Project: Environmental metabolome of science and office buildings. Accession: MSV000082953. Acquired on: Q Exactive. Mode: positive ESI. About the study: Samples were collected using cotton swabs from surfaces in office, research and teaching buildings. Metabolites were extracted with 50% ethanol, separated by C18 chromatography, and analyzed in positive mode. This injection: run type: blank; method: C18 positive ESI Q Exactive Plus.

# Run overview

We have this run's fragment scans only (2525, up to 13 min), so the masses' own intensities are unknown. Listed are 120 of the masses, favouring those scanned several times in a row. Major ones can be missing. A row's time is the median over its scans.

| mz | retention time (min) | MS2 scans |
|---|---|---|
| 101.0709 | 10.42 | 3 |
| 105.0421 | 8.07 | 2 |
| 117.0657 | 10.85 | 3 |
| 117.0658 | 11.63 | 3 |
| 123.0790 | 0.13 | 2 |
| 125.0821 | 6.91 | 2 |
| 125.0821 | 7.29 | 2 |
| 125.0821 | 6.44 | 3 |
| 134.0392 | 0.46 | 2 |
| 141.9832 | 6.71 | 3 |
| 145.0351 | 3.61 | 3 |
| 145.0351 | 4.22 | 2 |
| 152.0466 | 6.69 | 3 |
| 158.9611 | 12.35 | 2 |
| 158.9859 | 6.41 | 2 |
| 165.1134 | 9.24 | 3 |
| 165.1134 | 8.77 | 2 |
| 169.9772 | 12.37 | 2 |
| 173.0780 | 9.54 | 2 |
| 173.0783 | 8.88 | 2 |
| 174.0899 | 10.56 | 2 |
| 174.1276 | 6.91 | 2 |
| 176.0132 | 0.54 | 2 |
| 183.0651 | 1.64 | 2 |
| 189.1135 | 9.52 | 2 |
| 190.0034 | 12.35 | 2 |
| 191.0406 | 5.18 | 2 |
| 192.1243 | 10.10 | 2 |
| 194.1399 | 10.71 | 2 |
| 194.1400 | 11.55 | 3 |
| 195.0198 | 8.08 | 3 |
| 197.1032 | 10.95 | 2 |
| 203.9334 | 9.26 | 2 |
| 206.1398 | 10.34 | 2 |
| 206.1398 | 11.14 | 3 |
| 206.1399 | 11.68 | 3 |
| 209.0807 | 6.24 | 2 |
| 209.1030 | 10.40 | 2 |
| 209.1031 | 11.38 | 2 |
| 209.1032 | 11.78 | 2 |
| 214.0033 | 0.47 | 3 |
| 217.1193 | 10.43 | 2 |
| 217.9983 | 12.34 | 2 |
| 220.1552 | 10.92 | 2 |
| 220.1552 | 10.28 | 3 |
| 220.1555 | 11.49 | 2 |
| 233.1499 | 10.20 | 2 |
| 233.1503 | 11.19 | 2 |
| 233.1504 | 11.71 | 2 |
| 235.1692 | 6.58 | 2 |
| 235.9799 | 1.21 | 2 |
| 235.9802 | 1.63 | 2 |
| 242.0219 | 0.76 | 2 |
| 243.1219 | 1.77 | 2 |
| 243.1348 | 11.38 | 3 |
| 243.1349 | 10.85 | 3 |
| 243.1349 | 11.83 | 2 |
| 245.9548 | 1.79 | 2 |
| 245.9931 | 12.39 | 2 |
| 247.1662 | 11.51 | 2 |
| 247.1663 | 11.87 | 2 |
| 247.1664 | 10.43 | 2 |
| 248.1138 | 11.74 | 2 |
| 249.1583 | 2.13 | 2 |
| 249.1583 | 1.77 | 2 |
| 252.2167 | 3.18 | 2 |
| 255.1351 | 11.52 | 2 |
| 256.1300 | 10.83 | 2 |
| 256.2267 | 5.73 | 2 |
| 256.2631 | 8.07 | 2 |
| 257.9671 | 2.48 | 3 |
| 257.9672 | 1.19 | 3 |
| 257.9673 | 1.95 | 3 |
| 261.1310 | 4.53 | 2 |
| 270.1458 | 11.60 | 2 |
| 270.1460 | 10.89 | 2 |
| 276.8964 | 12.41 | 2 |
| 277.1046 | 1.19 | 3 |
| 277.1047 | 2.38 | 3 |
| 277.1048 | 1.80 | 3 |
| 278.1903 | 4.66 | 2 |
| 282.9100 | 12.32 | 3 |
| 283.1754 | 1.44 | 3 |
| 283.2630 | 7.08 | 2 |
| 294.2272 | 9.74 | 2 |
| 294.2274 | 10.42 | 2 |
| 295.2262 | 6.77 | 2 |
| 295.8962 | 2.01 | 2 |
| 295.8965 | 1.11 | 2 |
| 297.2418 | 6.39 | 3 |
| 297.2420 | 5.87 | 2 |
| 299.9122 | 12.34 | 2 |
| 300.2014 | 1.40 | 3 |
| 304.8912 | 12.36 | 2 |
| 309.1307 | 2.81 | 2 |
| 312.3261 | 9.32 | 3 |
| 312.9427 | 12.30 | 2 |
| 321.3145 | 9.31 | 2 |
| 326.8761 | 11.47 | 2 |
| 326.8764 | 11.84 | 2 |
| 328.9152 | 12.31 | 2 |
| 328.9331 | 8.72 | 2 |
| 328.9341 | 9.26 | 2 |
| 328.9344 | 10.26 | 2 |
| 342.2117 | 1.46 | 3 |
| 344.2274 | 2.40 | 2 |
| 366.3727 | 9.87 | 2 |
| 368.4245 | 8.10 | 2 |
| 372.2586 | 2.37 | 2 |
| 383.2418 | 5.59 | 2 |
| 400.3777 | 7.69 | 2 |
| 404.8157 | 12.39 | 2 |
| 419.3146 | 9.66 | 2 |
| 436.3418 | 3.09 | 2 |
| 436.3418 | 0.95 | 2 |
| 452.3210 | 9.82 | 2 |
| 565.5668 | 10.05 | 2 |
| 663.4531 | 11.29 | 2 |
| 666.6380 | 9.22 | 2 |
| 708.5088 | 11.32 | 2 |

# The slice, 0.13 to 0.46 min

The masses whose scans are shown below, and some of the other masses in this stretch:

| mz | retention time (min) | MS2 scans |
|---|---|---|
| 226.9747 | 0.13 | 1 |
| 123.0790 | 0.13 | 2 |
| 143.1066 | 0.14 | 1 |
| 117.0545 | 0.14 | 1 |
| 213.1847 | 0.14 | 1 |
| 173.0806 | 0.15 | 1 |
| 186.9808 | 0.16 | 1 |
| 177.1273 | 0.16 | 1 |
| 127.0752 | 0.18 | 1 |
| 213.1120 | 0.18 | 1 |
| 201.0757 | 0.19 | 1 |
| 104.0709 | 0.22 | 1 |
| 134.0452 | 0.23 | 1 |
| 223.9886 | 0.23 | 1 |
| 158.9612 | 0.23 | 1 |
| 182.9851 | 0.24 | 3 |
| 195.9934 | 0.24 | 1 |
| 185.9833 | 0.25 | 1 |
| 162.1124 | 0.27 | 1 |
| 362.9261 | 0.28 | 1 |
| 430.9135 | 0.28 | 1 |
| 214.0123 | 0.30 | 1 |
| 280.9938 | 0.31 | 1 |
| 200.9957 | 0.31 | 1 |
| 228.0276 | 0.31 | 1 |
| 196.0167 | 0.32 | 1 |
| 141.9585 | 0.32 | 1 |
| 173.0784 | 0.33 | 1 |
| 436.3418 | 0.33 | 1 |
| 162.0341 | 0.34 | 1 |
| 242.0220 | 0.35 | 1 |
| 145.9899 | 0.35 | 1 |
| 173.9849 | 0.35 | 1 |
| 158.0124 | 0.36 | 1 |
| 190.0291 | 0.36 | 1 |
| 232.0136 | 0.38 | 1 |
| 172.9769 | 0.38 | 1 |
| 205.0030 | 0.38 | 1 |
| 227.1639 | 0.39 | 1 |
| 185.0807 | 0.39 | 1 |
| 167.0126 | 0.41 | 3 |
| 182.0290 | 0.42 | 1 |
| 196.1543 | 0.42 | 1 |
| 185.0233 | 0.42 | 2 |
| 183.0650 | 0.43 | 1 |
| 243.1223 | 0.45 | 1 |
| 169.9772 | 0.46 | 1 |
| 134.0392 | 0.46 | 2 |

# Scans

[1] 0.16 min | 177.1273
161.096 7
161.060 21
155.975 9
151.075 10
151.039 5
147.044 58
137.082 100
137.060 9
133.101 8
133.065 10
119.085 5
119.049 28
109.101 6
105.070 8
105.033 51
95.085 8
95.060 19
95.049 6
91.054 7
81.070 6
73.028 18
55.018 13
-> Composition C12H17O+; not identified further. This ion alone may not settle the call. Some main peaks are unassigned, so the spectrum may be mixed.

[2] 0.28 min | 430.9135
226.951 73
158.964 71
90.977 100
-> Likely salt cluster ion.

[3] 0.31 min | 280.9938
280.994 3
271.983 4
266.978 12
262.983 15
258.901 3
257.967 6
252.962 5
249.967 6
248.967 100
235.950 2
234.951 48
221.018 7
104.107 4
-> Likely inorganic or metal-containing ion.

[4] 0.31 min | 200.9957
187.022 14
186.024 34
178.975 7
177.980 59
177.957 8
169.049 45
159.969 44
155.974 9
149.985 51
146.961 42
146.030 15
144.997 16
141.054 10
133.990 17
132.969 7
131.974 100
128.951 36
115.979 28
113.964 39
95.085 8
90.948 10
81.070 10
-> Likely inorganic or metal-containing ion.

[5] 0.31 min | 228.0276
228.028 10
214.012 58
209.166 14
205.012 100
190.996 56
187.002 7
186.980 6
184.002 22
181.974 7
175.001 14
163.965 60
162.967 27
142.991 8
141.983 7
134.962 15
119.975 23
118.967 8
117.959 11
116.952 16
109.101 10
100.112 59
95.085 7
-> Unassigned.

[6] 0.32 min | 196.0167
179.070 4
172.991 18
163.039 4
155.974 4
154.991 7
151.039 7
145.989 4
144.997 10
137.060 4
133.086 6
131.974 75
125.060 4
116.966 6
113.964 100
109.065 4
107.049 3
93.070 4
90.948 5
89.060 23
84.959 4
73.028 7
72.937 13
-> Likely metal adduct ion.

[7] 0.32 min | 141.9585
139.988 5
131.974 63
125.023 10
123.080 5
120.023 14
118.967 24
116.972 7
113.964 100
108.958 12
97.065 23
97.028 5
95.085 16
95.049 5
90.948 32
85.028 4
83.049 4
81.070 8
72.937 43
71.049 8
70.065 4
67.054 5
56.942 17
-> Likely inorganic or metal-containing ion.

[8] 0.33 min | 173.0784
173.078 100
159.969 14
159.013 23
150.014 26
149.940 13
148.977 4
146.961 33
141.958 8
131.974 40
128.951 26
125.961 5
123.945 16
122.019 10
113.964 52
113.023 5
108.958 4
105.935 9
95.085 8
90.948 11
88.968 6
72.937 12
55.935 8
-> Likely inorganic or metal-containing ion. A better scan would help confirm this.

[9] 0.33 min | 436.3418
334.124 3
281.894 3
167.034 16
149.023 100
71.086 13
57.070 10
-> Likely formula C26H42O4 ([M+NH4]+, ion C26H46NO4+). Class: Benzene and substituted derivatives.
Candidates for C26H42O4 [M+NH4]+, with the chance of each: 0.11 Dinonyl phthalate, CCCCCCCCCOC(=O)c1ccccc1C(=O)OCCCCCCCCC | 0.05 Octyl decyl phthalate, CCCCCCCCCCOC(=O)c1ccccc1C(=O)OCCCCCCCC | 0.04 1-O-heptyl 2-O-undecyl benzene-1,2-dicarboxylate, CCCCCCCCCCCOC(=O)c1ccccc1C(=O)OCCCCCCC | 0.03 bis(2-ethylheptyl) benzene-1,2-dicarboxylate, CCCCCC(CC)COC(=O)c1ccccc1C(=O)OCC(CC)CCCCC | 0.77 none of these
Peak assignments: 57.070: C4H9+ | 71.086: C5H11+ | 149.023: C8H5O3+ | 167.034: C8H7O4+

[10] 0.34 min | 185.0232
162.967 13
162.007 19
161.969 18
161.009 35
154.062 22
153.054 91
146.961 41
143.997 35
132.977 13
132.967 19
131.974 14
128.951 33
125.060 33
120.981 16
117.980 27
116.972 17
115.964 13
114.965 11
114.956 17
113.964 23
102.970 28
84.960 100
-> Probably not a sample metabolite as such: calcium adduct ion, CaC5H9N2O3+. A better scan would help confirm this.

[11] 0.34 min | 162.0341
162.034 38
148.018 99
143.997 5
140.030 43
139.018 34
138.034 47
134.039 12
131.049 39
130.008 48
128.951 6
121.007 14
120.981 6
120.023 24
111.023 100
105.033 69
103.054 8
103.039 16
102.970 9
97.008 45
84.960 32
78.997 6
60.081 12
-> Neutral losses: CO to 134.039, CH4O to 130.008, C2H2O to 120.023. Low-mass fragments fit 103.039 C4H7O3+.

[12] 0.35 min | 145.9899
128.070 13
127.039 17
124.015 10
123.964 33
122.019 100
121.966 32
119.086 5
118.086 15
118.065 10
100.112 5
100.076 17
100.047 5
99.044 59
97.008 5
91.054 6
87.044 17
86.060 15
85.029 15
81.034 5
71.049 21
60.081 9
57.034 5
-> No confident match or formula.

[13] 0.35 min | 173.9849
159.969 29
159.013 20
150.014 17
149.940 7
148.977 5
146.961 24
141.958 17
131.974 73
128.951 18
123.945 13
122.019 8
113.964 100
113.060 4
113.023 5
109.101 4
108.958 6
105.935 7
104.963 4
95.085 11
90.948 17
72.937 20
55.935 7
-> Likely inorganic or metal-containing ion.

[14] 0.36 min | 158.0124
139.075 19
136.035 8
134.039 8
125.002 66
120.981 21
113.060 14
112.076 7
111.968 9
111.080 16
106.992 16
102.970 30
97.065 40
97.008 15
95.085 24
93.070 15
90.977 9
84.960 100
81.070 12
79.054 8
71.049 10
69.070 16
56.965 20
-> Likely inorganic or metal-containing ion. A better scan would help confirm this.

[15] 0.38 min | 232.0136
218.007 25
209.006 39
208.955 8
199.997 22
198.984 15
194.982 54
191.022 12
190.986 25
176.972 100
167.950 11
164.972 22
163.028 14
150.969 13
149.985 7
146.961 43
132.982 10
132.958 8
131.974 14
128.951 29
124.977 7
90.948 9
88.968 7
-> Likely inorganic or metal-containing ion.

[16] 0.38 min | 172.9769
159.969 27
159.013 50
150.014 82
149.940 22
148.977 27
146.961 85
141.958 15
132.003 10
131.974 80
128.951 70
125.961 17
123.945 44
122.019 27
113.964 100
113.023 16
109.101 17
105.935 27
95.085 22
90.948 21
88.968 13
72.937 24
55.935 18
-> Probably not a sample metabolite as such: iron adduct ion, FeC4H7NO3+.

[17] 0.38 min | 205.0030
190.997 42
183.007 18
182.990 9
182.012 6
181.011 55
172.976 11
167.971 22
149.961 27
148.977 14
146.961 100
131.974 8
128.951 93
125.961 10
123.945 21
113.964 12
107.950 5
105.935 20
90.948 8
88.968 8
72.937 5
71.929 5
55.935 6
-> Probably not a sample metabolite as such: iron adduct ion, FeC6H10N2ONa+.

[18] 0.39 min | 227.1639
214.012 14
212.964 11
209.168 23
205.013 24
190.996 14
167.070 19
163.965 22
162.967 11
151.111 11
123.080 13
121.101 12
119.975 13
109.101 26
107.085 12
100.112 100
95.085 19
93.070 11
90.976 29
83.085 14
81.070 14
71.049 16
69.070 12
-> Likely formula C13H22O3 ([M+H]+, ion C13H23O3+). Some main peaks are unassigned, so the spectrum may be mixed.

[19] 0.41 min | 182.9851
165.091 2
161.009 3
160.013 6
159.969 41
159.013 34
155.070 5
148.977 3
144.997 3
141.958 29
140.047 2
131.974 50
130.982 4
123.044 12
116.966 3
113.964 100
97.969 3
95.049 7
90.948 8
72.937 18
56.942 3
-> Likely inorganic or metal-containing ion.

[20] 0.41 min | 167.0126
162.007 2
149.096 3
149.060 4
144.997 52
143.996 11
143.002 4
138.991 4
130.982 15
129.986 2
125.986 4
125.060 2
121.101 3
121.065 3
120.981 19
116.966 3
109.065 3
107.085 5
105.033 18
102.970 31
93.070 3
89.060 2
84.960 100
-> Likely inorganic or metal-containing ion.

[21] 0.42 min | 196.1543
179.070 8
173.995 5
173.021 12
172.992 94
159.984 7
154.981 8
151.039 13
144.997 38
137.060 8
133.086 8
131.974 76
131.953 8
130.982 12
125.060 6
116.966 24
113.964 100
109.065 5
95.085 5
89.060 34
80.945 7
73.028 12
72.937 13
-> Likely formula C8H18O4 ([M+NH4]+, ion C8H22NO4+). Some main peaks are unassigned, so the spectrum may be mixed.

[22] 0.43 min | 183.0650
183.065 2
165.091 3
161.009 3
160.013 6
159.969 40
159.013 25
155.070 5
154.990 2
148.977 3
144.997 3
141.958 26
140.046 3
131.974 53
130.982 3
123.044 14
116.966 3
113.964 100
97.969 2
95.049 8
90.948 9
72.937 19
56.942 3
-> Composition C9H11O4+; not identified further. A better scan would help confirm this. Some main peaks are unassigned, so the spectrum may be mixed.

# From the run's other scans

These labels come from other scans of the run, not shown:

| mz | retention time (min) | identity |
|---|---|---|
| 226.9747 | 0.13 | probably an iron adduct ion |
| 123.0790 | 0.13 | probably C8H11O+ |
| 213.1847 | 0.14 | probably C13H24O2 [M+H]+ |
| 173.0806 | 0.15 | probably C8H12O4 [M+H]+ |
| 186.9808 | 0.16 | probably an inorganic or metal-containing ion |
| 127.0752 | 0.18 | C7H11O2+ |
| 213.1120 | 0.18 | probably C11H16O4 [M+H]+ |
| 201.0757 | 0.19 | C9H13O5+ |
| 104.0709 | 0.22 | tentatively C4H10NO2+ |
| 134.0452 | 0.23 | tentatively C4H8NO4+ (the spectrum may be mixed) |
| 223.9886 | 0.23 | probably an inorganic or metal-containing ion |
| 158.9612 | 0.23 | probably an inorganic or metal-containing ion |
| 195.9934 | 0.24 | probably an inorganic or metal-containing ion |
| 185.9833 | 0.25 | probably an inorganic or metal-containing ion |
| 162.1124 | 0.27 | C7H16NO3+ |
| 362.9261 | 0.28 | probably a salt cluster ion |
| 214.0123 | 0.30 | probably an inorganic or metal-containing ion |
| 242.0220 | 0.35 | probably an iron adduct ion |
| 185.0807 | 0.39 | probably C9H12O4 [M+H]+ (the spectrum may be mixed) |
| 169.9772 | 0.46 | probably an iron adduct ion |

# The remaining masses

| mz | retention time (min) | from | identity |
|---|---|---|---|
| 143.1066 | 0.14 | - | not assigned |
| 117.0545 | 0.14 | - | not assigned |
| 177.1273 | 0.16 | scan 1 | probably C12H17O+ (the spectrum may be mixed) |
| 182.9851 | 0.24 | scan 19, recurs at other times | probably an inorganic or metal-containing ion (perhaps background, or a peak's tail) |
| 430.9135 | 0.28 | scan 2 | probably a salt cluster ion |
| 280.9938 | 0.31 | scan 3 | probably an inorganic or metal-containing ion |
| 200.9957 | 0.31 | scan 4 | probably an inorganic or metal-containing ion |
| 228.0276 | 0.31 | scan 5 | not assigned |
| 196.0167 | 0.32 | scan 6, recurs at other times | probably a metal adduct ion (perhaps background, or a peak's tail) |
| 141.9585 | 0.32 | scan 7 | probably an inorganic or metal-containing ion |
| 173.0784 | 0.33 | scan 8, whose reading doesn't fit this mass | not assigned |
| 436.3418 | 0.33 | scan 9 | probably C26H42O4 [M+NH4]+ |
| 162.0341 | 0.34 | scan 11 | not assigned |
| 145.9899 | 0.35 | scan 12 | not assigned |
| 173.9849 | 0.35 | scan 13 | probably an inorganic or metal-containing ion |
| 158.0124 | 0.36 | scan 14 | probably an inorganic or metal-containing ion |
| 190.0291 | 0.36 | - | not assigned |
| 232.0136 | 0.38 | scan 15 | probably an inorganic or metal-containing ion |
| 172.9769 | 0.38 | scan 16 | probably an iron adduct ion |
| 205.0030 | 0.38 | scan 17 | probably an iron adduct ion |
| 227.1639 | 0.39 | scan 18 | probably C13H22O3 [M+H]+ (the spectrum may be mixed) |
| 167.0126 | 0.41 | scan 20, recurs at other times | probably an inorganic or metal-containing ion (perhaps background, or a peak's tail) |
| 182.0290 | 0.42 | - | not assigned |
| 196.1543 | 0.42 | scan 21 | probably C8H18O4 [M+NH4]+ (the spectrum may be mixed) |
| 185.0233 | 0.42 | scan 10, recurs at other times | probably a calcium adduct ion (perhaps background, or a peak's tail) |
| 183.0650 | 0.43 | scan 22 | probably C9H11O4+ (the spectrum may be mixed) |
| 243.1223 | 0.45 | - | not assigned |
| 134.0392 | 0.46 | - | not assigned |